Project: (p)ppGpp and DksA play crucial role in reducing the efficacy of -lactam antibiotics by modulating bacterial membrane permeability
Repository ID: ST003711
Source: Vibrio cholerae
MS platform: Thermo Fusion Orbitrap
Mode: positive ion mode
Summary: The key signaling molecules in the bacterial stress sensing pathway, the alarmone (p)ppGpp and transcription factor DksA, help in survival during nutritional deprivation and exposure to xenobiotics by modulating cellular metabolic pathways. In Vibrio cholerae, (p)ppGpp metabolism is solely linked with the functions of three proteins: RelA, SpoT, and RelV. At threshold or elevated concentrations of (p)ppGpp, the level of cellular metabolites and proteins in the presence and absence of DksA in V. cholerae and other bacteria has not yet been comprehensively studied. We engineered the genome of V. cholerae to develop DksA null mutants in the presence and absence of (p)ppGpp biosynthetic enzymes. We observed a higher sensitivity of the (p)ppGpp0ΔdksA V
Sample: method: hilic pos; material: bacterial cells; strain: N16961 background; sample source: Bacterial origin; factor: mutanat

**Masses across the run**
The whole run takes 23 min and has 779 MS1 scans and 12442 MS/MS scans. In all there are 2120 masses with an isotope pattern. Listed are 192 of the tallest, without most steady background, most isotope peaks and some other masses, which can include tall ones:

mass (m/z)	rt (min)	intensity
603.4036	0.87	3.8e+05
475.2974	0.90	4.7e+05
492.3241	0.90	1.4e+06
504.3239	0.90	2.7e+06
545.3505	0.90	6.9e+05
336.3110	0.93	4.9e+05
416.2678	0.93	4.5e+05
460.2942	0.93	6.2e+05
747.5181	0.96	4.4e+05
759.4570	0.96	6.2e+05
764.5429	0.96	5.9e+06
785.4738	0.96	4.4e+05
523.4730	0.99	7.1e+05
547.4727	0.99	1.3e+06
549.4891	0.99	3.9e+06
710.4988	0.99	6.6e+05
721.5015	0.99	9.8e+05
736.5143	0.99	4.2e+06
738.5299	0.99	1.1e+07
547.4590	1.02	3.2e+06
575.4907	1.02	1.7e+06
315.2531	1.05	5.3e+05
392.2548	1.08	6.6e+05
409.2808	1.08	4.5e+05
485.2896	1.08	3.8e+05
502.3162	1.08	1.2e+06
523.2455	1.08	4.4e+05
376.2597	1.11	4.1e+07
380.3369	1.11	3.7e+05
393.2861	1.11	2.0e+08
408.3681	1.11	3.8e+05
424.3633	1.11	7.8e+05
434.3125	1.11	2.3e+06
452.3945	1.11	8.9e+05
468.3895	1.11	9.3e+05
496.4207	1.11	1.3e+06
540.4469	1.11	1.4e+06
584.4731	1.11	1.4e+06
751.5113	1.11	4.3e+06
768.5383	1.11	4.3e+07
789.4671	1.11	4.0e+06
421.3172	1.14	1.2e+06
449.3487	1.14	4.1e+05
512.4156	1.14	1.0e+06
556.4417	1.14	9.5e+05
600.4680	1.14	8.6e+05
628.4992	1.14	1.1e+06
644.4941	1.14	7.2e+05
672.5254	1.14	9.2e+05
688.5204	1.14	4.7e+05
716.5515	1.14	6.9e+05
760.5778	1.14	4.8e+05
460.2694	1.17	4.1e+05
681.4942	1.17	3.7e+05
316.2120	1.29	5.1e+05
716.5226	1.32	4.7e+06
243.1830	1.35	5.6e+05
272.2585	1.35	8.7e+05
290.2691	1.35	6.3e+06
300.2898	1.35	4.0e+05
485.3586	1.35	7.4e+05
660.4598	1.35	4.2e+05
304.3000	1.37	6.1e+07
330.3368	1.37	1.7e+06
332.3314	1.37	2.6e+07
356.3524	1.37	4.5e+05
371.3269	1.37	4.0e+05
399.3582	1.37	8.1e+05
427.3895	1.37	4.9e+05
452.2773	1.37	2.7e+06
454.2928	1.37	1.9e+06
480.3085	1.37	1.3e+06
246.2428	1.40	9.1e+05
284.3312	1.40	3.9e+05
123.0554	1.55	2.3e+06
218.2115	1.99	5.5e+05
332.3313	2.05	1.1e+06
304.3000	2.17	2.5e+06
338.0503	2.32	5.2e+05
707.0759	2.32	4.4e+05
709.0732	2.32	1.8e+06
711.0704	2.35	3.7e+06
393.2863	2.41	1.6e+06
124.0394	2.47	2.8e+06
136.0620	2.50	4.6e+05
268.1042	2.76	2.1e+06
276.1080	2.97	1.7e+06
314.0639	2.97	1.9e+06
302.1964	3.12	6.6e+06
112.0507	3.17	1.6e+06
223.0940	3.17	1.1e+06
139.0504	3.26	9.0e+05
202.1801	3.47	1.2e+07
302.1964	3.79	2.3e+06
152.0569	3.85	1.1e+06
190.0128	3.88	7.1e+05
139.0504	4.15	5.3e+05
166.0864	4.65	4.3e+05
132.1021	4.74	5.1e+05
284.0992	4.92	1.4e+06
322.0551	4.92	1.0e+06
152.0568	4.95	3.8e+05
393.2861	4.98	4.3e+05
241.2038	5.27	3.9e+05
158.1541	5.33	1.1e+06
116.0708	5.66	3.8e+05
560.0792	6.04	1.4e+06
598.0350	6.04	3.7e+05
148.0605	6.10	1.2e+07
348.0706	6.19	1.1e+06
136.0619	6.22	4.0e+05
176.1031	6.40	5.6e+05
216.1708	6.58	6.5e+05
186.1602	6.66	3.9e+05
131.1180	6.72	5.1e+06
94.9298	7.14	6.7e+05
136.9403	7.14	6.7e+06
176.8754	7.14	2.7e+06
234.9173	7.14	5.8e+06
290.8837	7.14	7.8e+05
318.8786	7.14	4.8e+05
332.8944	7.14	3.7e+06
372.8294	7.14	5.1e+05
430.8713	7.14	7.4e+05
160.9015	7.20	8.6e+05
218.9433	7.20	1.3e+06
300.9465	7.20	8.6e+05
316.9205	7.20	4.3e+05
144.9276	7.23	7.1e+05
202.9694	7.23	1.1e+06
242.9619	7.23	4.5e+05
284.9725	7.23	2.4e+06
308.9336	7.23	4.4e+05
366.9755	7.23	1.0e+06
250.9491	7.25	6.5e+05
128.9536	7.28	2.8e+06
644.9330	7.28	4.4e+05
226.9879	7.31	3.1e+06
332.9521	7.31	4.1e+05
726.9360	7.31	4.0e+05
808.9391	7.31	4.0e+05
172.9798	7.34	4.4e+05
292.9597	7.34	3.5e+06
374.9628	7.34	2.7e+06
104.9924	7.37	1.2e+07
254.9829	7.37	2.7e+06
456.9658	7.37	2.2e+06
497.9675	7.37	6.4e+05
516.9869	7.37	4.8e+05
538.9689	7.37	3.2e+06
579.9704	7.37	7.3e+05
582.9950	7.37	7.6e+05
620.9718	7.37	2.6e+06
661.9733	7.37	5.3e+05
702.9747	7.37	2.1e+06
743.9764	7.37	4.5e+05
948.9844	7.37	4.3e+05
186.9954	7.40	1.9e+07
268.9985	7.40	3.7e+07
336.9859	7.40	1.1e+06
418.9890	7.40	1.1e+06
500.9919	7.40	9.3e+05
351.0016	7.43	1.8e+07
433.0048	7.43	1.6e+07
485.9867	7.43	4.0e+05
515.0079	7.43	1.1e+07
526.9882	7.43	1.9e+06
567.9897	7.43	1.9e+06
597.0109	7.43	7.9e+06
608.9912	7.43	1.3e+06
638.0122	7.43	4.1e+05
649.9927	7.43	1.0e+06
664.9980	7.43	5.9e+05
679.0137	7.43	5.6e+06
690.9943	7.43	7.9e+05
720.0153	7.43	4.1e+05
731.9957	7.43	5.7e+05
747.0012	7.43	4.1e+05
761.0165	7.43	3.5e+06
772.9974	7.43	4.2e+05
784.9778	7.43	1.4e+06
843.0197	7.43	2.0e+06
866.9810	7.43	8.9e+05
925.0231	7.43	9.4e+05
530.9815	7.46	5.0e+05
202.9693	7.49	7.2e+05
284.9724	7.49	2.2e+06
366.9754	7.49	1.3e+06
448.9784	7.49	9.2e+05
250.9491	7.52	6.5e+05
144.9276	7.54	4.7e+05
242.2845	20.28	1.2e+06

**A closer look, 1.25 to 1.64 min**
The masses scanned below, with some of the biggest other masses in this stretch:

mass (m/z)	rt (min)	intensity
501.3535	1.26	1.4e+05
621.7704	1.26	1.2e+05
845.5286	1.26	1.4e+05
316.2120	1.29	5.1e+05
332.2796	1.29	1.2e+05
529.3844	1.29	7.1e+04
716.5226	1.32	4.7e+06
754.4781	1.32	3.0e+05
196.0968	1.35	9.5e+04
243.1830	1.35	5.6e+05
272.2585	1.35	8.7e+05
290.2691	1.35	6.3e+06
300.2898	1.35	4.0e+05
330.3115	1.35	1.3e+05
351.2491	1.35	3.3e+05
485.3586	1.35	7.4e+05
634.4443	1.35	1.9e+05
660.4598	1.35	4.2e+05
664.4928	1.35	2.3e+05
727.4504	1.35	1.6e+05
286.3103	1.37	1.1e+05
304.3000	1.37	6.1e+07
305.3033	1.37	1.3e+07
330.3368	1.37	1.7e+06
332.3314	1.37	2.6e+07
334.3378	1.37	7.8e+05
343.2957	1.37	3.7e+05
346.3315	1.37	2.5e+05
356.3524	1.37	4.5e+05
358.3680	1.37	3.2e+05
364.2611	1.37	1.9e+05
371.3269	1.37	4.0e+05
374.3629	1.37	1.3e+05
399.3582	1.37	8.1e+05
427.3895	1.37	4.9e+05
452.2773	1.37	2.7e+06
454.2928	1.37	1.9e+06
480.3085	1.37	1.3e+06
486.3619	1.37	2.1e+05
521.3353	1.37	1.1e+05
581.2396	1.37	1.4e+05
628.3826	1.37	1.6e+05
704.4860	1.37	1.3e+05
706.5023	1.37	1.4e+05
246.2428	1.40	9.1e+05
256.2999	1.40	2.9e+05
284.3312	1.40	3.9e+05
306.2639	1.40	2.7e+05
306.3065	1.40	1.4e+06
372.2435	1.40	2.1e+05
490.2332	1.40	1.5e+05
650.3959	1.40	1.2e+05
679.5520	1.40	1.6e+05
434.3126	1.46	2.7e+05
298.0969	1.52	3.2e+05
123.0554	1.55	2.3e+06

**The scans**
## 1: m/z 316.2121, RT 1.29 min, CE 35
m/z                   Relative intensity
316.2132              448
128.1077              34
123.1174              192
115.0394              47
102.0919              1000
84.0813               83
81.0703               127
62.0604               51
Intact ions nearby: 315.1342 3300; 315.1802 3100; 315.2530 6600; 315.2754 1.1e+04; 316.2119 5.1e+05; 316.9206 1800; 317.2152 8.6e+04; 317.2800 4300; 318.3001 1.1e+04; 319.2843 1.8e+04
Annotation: Ion C16H30NO5+, likely [M+H]+ of C16H29NO5; structure open. Likely class: Fatty Acyls.
Chance of each structure for C16H29NO5 [M+H]+: COC(=O)CCC(=O)OCCN1C(C)(C)CC(O)CC1(C)C (0.11); CC1(C)CC(OC(=O)CCCC(=O)O)CC(C)(C)N1CCO (in silico) (0.03); COC(=O)CCC(=O)OC1CC(C)(C)N(CCO)C(C)(C)C1 (in silico) (0.03); none of these (0.83)
Peak assignments: 316.2132: precursor; 123.1174: C9H15+; 115.0394: C5H7O3+; 102.0919: C5H12NO+; 84.0813: C5H10N+; 81.0703: C6H9+; 62.0604: C2H8NO+

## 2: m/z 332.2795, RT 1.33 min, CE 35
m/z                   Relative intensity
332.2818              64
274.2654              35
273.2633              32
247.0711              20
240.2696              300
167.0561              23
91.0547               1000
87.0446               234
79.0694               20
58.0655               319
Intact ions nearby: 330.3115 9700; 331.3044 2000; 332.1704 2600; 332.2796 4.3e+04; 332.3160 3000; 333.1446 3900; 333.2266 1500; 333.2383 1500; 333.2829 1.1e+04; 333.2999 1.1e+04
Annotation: The ion is C18H38NO4+. Likely class: Fatty Acyls.
Peak assignments: 332.2818: precursor; 240.2696: C16H34N+ (C2H4O4 lost); 91.0547: C7H7+; 87.0446: C4H7O2+

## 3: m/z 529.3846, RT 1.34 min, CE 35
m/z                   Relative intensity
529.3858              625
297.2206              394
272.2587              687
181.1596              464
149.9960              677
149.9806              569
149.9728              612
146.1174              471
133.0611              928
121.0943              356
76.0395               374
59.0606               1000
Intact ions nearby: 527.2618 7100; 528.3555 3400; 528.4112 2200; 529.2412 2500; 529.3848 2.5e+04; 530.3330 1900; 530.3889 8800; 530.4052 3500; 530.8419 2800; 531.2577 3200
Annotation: Ion C28H53N2O7+, likely [M+H]+ of C28H52N2O7; structure open. Likely class: Carboxylic acids and derivatives. This scan alone may not settle the call.
Peak assignments: 529.3858: precursor; 272.2587: C16H34NO2+; 181.1596: C12H21O+; 146.1174: C7H16NO2+; 133.0611: C4H9N2O3+; 76.0395: C2H6NO2+; 59.0606: C2H7N2+

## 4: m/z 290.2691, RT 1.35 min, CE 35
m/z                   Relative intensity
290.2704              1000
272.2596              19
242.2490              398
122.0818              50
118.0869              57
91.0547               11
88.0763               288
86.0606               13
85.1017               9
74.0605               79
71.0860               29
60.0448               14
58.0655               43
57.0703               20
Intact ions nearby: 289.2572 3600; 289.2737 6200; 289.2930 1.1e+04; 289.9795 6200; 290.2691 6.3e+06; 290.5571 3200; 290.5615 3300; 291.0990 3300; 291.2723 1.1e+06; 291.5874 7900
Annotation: Best ion formula, uncertain: C16H36NO3+.
Peak assignments: 290.2704: precursor; 272.2596: C16H34NO2+ (H2O lost); 242.2490: C15H32NO+ (CH4O2 lost); 122.0818: C4H12NO3+; 118.0869: C5H12NO2+; 88.0763: C4H10NO+; 74.0605: C3H8NO+; 71.0860: C5H11+; 58.0655: C3H8N+; 57.0703: C4H9+

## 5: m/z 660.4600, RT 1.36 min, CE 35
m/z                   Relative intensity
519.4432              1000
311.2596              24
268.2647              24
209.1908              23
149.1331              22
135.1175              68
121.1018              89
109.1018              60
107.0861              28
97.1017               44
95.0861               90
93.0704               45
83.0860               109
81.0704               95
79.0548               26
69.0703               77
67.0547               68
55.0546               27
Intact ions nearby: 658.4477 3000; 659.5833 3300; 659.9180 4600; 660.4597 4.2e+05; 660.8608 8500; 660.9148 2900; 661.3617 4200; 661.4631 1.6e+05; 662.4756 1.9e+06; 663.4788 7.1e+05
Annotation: Lipid: PE 30:2 (C35H66NO8P, [M+H]+).
Peak assignments: 519.4432: C33H59O4+; 135.1175: C10H15+; 121.1018: C9H13+; 109.1018: C8H13+; 97.1017: C7H13+; 95.0861: C7H11+; 93.0704: C7H9+; 83.0860: C6H11+; 81.0704: C6H9+; 69.0703: C5H9+; 67.0547: C5H7+

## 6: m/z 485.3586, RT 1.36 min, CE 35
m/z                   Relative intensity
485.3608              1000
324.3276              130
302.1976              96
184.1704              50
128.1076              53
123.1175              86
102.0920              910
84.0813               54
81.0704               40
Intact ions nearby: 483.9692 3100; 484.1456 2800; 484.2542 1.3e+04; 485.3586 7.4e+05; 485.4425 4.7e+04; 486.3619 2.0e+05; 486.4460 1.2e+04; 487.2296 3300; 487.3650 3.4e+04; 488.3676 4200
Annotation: The ion is C26H49N2O6+. Likely class: Piperidines.
Peak assignments: 485.3608: precursor; 324.3276: C21H42NO+; 302.1976: C15H28NO5+; 184.1704: C11H22NO+; 128.1076: C7H14NO+; 123.1175: C9H15+; 102.0920: C5H12NO+; 84.0813: C5H10N+; 81.0704: C6H9+

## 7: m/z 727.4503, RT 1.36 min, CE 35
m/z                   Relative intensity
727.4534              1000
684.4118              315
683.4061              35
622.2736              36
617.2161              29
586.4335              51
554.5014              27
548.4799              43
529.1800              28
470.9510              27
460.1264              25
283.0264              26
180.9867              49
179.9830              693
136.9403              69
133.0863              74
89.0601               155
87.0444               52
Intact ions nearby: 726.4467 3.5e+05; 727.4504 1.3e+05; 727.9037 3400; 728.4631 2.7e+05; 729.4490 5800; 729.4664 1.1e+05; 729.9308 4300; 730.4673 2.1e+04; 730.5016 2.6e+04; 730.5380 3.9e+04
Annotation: No confident match or formula.

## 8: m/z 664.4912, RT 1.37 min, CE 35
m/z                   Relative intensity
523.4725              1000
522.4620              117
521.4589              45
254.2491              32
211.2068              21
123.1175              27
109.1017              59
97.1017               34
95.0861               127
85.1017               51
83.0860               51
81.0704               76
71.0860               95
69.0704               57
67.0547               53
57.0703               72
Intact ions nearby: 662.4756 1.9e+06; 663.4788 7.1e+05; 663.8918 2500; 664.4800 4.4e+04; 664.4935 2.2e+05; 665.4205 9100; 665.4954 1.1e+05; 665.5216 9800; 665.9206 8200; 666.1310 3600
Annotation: Lipid: PE 30:0 (C35H70NO8P, [M+H]+). Sum composition; the individual chains are not resolved.
Peak assignments: 521.4589: C33H61O4+; 109.1017: C8H13+; 95.0861: C7H11+; 85.1017: C6H13+; 83.0860: C6H11+; 81.0704: C6H9+; 71.0860: C5H11+; 69.0704: C5H9+; 67.0547: C5H7+; 57.0703: C4H9+

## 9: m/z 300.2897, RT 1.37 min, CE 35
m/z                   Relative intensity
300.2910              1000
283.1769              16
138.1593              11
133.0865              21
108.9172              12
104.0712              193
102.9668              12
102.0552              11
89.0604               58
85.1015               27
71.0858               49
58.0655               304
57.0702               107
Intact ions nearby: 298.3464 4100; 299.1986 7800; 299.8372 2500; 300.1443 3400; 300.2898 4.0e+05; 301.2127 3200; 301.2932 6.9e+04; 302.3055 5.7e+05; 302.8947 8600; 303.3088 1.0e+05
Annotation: The ion is C18H38NO2+.
Chance of each structure: laurcetium, CCCCCCCCCCCC[N+](C)(C)CC(=O)OCC as [M]+ (0.06); carboxymethyl-dimethyl-tetradecylazanium, CCCCCCCCCCCCCC[N+](C)(C)CC(=O)O as [M+H]+ (0.04); none of these (0.90)
Peak assignments: 300.2910: precursor; 104.0712: C4H10NO2+; 85.1015: C6H13+; 71.0858: C5H11+; 58.0655: C3H8N+; 57.0702: C4H9+

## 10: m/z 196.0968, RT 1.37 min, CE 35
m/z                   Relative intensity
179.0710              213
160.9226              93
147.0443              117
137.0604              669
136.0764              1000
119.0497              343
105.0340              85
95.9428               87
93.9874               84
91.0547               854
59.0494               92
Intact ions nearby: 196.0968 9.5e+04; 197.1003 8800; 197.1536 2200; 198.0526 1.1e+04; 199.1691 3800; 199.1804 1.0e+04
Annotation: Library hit: Tyrosine methyl ester; C10H13NO3; [M+H]+; COC(=O)C(N)Cc1ccc(O)cc1. Compound class: Organic acids and derivatives / Carboxylic acids and derivatives.
Peak assignments: 179.0710: C10H11O3+ (NH3 lost); 147.0443: C9H7O2+; 137.0604: C8H9O2+ (C2H5NO lost); 136.0764: C8H10NO+ tyrosine immonium; 119.0497: C8H7O+ (C2H7NO2 lost); 91.0547: C7H7+ benzyl/tropylium

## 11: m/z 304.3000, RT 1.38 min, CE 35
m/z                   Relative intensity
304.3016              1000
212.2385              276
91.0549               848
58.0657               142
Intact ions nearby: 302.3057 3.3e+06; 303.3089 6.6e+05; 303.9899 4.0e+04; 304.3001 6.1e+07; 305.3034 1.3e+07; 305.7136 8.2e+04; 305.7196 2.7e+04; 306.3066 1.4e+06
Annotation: Benzododecinium, CCCCCCCCCCCC[N+](C)(C)Cc1ccccc1 or a close isomer (C21H38N, [M]+). Likely class: Benzene and substituted derivatives.
Peak assignments: 304.3016: precursor; 212.2385: C14H30N+ (C7H8 lost); 91.0549: C7H7+; 58.0657: C3H8N+

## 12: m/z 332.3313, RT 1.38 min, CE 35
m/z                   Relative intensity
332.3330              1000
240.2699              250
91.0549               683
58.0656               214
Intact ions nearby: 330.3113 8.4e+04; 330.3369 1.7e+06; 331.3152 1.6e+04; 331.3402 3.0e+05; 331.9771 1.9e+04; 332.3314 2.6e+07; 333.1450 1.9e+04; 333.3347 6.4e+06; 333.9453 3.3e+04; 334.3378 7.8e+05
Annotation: Benzyl-dimethyl-tetradecylammonium, CCCCCCCCCCCCCC[N+](C)(C)Cc1ccccc1 or a close isomer (C23H42N, [M]+). Likely class: Benzene and substituted derivatives.
Peak assignments: 332.3330: precursor; 240.2699: C16H34N+ (C7H8 lost); 91.0549: C7H7+; 58.0656: C3H8N+

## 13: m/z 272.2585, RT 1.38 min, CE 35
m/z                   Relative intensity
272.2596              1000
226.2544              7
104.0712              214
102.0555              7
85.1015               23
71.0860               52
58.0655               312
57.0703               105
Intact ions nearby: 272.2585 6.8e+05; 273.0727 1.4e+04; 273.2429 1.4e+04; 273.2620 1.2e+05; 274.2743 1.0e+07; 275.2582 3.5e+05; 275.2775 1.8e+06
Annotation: The ion is C16H34NO2+. Likely class: Carboxylic acids and derivatives.
Peak assignments: 272.2596: precursor; 104.0712: C4H10NO2+; 85.1015: C6H13+; 71.0860: C5H11+; 58.0655: C3H8N+; 57.0703: C4H9+

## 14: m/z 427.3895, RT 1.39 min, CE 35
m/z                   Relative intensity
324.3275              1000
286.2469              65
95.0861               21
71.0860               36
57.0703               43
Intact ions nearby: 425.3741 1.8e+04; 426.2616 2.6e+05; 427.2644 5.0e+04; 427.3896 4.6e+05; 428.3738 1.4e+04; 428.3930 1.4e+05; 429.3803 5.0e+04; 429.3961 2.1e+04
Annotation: Tentatively carboxymethyl-dimethyl-[3-(octadecanoylamino)propyl]azanium, CCCCCCCCCCCCCCCCCC(=O)NCCC[N+](C)(C)CC(=O)[O-] or a related isomer (C25H50N2O3, [M+H]+). Likely class: Carboxylic acids and derivatives.
Peak assignments: 324.3275: C21H42NO+; 57.0703: C4H9+

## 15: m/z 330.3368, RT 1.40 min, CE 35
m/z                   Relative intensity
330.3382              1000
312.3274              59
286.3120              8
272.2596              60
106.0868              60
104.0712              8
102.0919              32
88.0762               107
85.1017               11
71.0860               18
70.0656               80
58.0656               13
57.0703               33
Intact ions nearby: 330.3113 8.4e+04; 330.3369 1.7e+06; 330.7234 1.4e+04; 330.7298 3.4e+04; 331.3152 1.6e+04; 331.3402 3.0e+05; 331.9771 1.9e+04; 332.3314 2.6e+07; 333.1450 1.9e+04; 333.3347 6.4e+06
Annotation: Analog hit: Lauryldiethanolamine | CCCCCCCCCCCCN(CCO)CCO | [M+H]+ | delta +56.0626 | +C4H8. So [M+H]+ of C20H43NO2. Probably C4H8 more (longer chain); the site is not known. The scaffold is a hypothesis.
Peak assignments: 330.3382: precursor; 312.3274: C20H42NO+ (H2O lost); 286.3120: C18H40NO+ (C2H4O lost); 106.0868: C4H12NO2+; 102.0919: C5H12NO+; 88.0762: C4H10NO+; 85.1017: C6H13+; 71.0860: C5H11+; 70.0656: C4H8N+; 58.0656: C3H8N+; 57.0703: C4H9+

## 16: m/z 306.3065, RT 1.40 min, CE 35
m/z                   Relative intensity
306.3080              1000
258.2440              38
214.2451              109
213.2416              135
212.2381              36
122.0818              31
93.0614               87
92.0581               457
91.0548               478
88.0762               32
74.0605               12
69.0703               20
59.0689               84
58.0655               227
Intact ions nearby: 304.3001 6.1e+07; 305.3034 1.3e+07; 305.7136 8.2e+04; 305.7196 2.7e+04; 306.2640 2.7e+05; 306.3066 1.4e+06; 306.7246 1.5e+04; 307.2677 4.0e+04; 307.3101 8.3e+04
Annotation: Unassigned.

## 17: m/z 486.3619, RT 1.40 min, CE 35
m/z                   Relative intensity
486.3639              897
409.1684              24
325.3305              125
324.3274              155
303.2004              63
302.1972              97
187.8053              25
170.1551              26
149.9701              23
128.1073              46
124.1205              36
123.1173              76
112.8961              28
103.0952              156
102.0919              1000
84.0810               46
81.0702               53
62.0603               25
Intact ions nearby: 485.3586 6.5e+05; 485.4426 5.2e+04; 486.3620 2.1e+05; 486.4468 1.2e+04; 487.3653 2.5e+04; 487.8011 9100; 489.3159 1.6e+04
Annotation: [M+H]+ of C26H48N2O6; best candidate, uncertain: CC1(C)CC(OC(=O)CCC(=O)OC2CC(C)(C)N(CCO)C(C)(C)C2)CC(C)(C)N1CCO. The selected precursor is its M+1 isotope peak.

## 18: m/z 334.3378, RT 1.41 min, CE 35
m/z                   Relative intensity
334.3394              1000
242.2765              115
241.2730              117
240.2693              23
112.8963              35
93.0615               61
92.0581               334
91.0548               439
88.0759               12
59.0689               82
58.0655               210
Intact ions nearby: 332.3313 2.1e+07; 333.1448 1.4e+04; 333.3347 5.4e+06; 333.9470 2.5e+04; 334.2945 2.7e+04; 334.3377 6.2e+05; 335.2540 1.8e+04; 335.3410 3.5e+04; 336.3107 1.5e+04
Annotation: Best ion formula, uncertain: C23H42N+. The selected precursor is its M+2 isotope peak.

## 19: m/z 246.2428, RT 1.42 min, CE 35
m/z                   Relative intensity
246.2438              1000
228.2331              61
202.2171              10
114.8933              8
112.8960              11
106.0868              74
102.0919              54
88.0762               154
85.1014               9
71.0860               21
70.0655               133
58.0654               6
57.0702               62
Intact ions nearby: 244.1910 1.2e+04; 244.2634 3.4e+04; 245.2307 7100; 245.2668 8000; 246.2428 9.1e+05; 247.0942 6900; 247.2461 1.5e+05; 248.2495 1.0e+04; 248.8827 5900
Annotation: The ion is C14H32NO2+.
Peak assignments: 246.2438: precursor; 228.2331: C14H30NO+ (H2O lost); 202.2171: C12H28NO+ (C2H4O lost); 85.1014: C6H13+; 71.0860: C5H11+; 57.0702: C4H9+

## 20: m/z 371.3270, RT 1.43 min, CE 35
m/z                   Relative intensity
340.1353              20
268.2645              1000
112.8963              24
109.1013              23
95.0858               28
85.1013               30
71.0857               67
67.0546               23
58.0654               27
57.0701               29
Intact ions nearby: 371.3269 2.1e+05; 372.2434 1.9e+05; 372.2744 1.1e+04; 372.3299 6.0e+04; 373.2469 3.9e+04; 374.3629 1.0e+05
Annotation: [M]+ of Myristamidopropyl betaine (C21H43N2O3); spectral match. CCCCCCCCCCCCCC(=O)NCCC[N+](C)(C)CC(=O)O Chain, branch and double-bond positions are not determined.
Peak assignments: 268.2645: C17H34NO+; 109.1013: C8H13+; 95.0858: C7H11+; 85.1013: C6H13+; 71.0857: C5H11+; 67.0546: C5H7+; 57.0701: C4H9+

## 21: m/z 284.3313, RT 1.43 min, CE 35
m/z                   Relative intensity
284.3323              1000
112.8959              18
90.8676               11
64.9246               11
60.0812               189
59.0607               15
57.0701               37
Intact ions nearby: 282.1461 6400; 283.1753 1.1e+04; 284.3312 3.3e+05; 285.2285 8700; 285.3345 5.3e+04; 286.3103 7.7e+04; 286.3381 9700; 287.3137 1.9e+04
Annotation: Ion C19H42N+, likely [M]+ of C19H42N; structure open. Likely class: Organonitrogen compounds.
Chance of each structure for C19H42N [M]+: cetrimonium, CCCCCCCCCCCCCCCC[N+](C)(C)C (0.10); none of these (0.90)
Peak assignments: 284.3323: precursor; 60.0812: C3H10N+; 57.0701: C4H9+

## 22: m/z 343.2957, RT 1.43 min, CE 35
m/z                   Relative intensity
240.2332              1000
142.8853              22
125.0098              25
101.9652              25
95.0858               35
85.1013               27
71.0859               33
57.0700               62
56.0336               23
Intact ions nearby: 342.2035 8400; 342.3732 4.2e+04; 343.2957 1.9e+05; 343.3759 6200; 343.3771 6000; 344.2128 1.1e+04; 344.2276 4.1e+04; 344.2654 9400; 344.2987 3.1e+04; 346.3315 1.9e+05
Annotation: Putatively Lauramidopropyl betaine (C19H39N2O3, [M]+): CCCCCCCCCCCC(=O)NCCC[N+](C)(C)CC(=O)O Chain isomers are possible. Class: Organic acids and derivatives / Carboxylic acids and derivatives.
Peak assignments: 240.2332: C15H30NO+; 95.0858: C7H11+; 85.1013: C6H13+; 71.0859: C5H11+; 57.0700: C4H9+

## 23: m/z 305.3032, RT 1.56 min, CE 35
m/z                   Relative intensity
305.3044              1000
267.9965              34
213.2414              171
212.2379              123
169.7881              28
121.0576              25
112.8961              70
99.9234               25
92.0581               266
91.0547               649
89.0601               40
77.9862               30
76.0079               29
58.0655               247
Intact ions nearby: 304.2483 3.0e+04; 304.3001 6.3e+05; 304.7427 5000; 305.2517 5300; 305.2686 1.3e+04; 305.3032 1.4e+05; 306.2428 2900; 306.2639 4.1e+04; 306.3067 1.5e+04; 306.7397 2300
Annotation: Tentatively Benzododecinium, CCCCCCCCCCCC[N+](C)(C)Cc1ccccc1 or a related isomer (C21H38N, [M]+). The selected precursor is its M+1 isotope peak.

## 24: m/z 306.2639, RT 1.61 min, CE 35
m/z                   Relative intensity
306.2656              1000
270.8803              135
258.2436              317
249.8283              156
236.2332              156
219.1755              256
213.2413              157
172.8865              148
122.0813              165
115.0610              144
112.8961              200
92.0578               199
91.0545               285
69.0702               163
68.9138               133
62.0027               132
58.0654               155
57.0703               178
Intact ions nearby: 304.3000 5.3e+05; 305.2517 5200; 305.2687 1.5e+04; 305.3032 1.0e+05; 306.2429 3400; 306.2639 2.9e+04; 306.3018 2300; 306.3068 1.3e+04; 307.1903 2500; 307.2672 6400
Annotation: Best ion formula, uncertain: C16H36NO4+. Another ion of the same compound would help confirm this.

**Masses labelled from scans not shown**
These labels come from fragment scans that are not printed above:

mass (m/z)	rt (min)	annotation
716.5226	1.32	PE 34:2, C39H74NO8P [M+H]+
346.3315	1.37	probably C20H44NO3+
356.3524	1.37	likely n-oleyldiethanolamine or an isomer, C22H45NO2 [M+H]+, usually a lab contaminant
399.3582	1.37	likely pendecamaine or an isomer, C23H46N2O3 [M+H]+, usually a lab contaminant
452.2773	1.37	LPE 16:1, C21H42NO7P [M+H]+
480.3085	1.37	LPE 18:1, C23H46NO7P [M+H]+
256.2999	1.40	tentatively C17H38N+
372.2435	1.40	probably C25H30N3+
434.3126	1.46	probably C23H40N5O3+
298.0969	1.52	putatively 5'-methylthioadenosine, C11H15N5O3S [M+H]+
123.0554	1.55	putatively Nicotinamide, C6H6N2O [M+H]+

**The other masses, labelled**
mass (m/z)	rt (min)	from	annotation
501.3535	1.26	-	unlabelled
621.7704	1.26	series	probably a PEG-type polymer or detergent, one of a series 44.026 Da apart in neutral mass
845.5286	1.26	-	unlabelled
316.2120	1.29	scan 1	probably C16H29NO5 [M+H]+
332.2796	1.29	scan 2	C18H38NO4+
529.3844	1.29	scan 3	probably C28H52N2O7 [M+H]+
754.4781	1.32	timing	probably [M+K]+ of the molecule that gives 716.5226 (PE 34:2)
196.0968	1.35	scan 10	putatively Tyrosine methyl ester, C10H13NO3 [M+H]+
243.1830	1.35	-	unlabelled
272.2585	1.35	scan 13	C16H34NO2+
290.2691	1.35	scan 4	tentatively C16H36NO3+
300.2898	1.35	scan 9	C18H38NO2+
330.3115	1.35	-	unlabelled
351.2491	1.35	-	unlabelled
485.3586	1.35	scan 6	C26H49N2O6+
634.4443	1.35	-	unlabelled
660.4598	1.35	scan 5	PE 30:2, C35H66NO8P [M+H]+
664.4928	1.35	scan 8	PE 30:0, C35H70NO8P [M+H]+
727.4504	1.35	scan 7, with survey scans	probably an isotope peak of 726.4468
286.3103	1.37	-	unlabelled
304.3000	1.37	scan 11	Benzododecinium or an isomer, C21H38N [M]+, usually a lab contaminant
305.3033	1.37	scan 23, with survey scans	probably an isotope peak of 304.3000
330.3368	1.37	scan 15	probably C20H43NO2 [M+H]+
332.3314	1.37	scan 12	Benzyl-dimethyl-tetradecylammonium or an isomer, C23H42N [M]+, usually a lab contaminant
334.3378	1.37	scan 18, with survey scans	probably an isotope peak of 332.3314
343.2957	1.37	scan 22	putatively Lauramidopropyl betaine or an isomer, C19H39N2O3 [M]+, usually a lab contaminant
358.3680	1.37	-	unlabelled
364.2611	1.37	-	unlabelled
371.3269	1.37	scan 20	putatively Myristamidopropyl betaine or an isomer, C21H43N2O3 [M]+, usually a lab contaminant
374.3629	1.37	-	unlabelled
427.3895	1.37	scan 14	tentatively carboxymethyl-dimethyl-[3-(octadecanoylamino)propyl]azanium or an isomer, C25H50N2O3 [M+H]+, usually a lab contaminant
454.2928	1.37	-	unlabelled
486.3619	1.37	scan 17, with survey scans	probably an isotope peak of 485.3586
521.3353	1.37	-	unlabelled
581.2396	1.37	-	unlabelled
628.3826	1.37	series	probably a PEG-type polymer or detergent, one of a series 44.026 Da apart in neutral mass
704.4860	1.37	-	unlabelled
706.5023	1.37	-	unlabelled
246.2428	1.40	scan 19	C14H32NO2+
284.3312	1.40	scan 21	probably C19H42N [M]+
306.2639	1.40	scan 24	tentatively C16H36NO4+
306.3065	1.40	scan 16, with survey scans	probably an isotope peak of 304.3000
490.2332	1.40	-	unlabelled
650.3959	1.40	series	probably a PEG-type polymer or detergent, one of a series 44.026 Da apart in neutral mass
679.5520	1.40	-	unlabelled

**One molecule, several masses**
- At 1.32 min, 2 masses probably come from one molecule, PE 34:2 (C39H74NO8P): 716.5226 [M+H]+ and 754.4781 [M+K]+.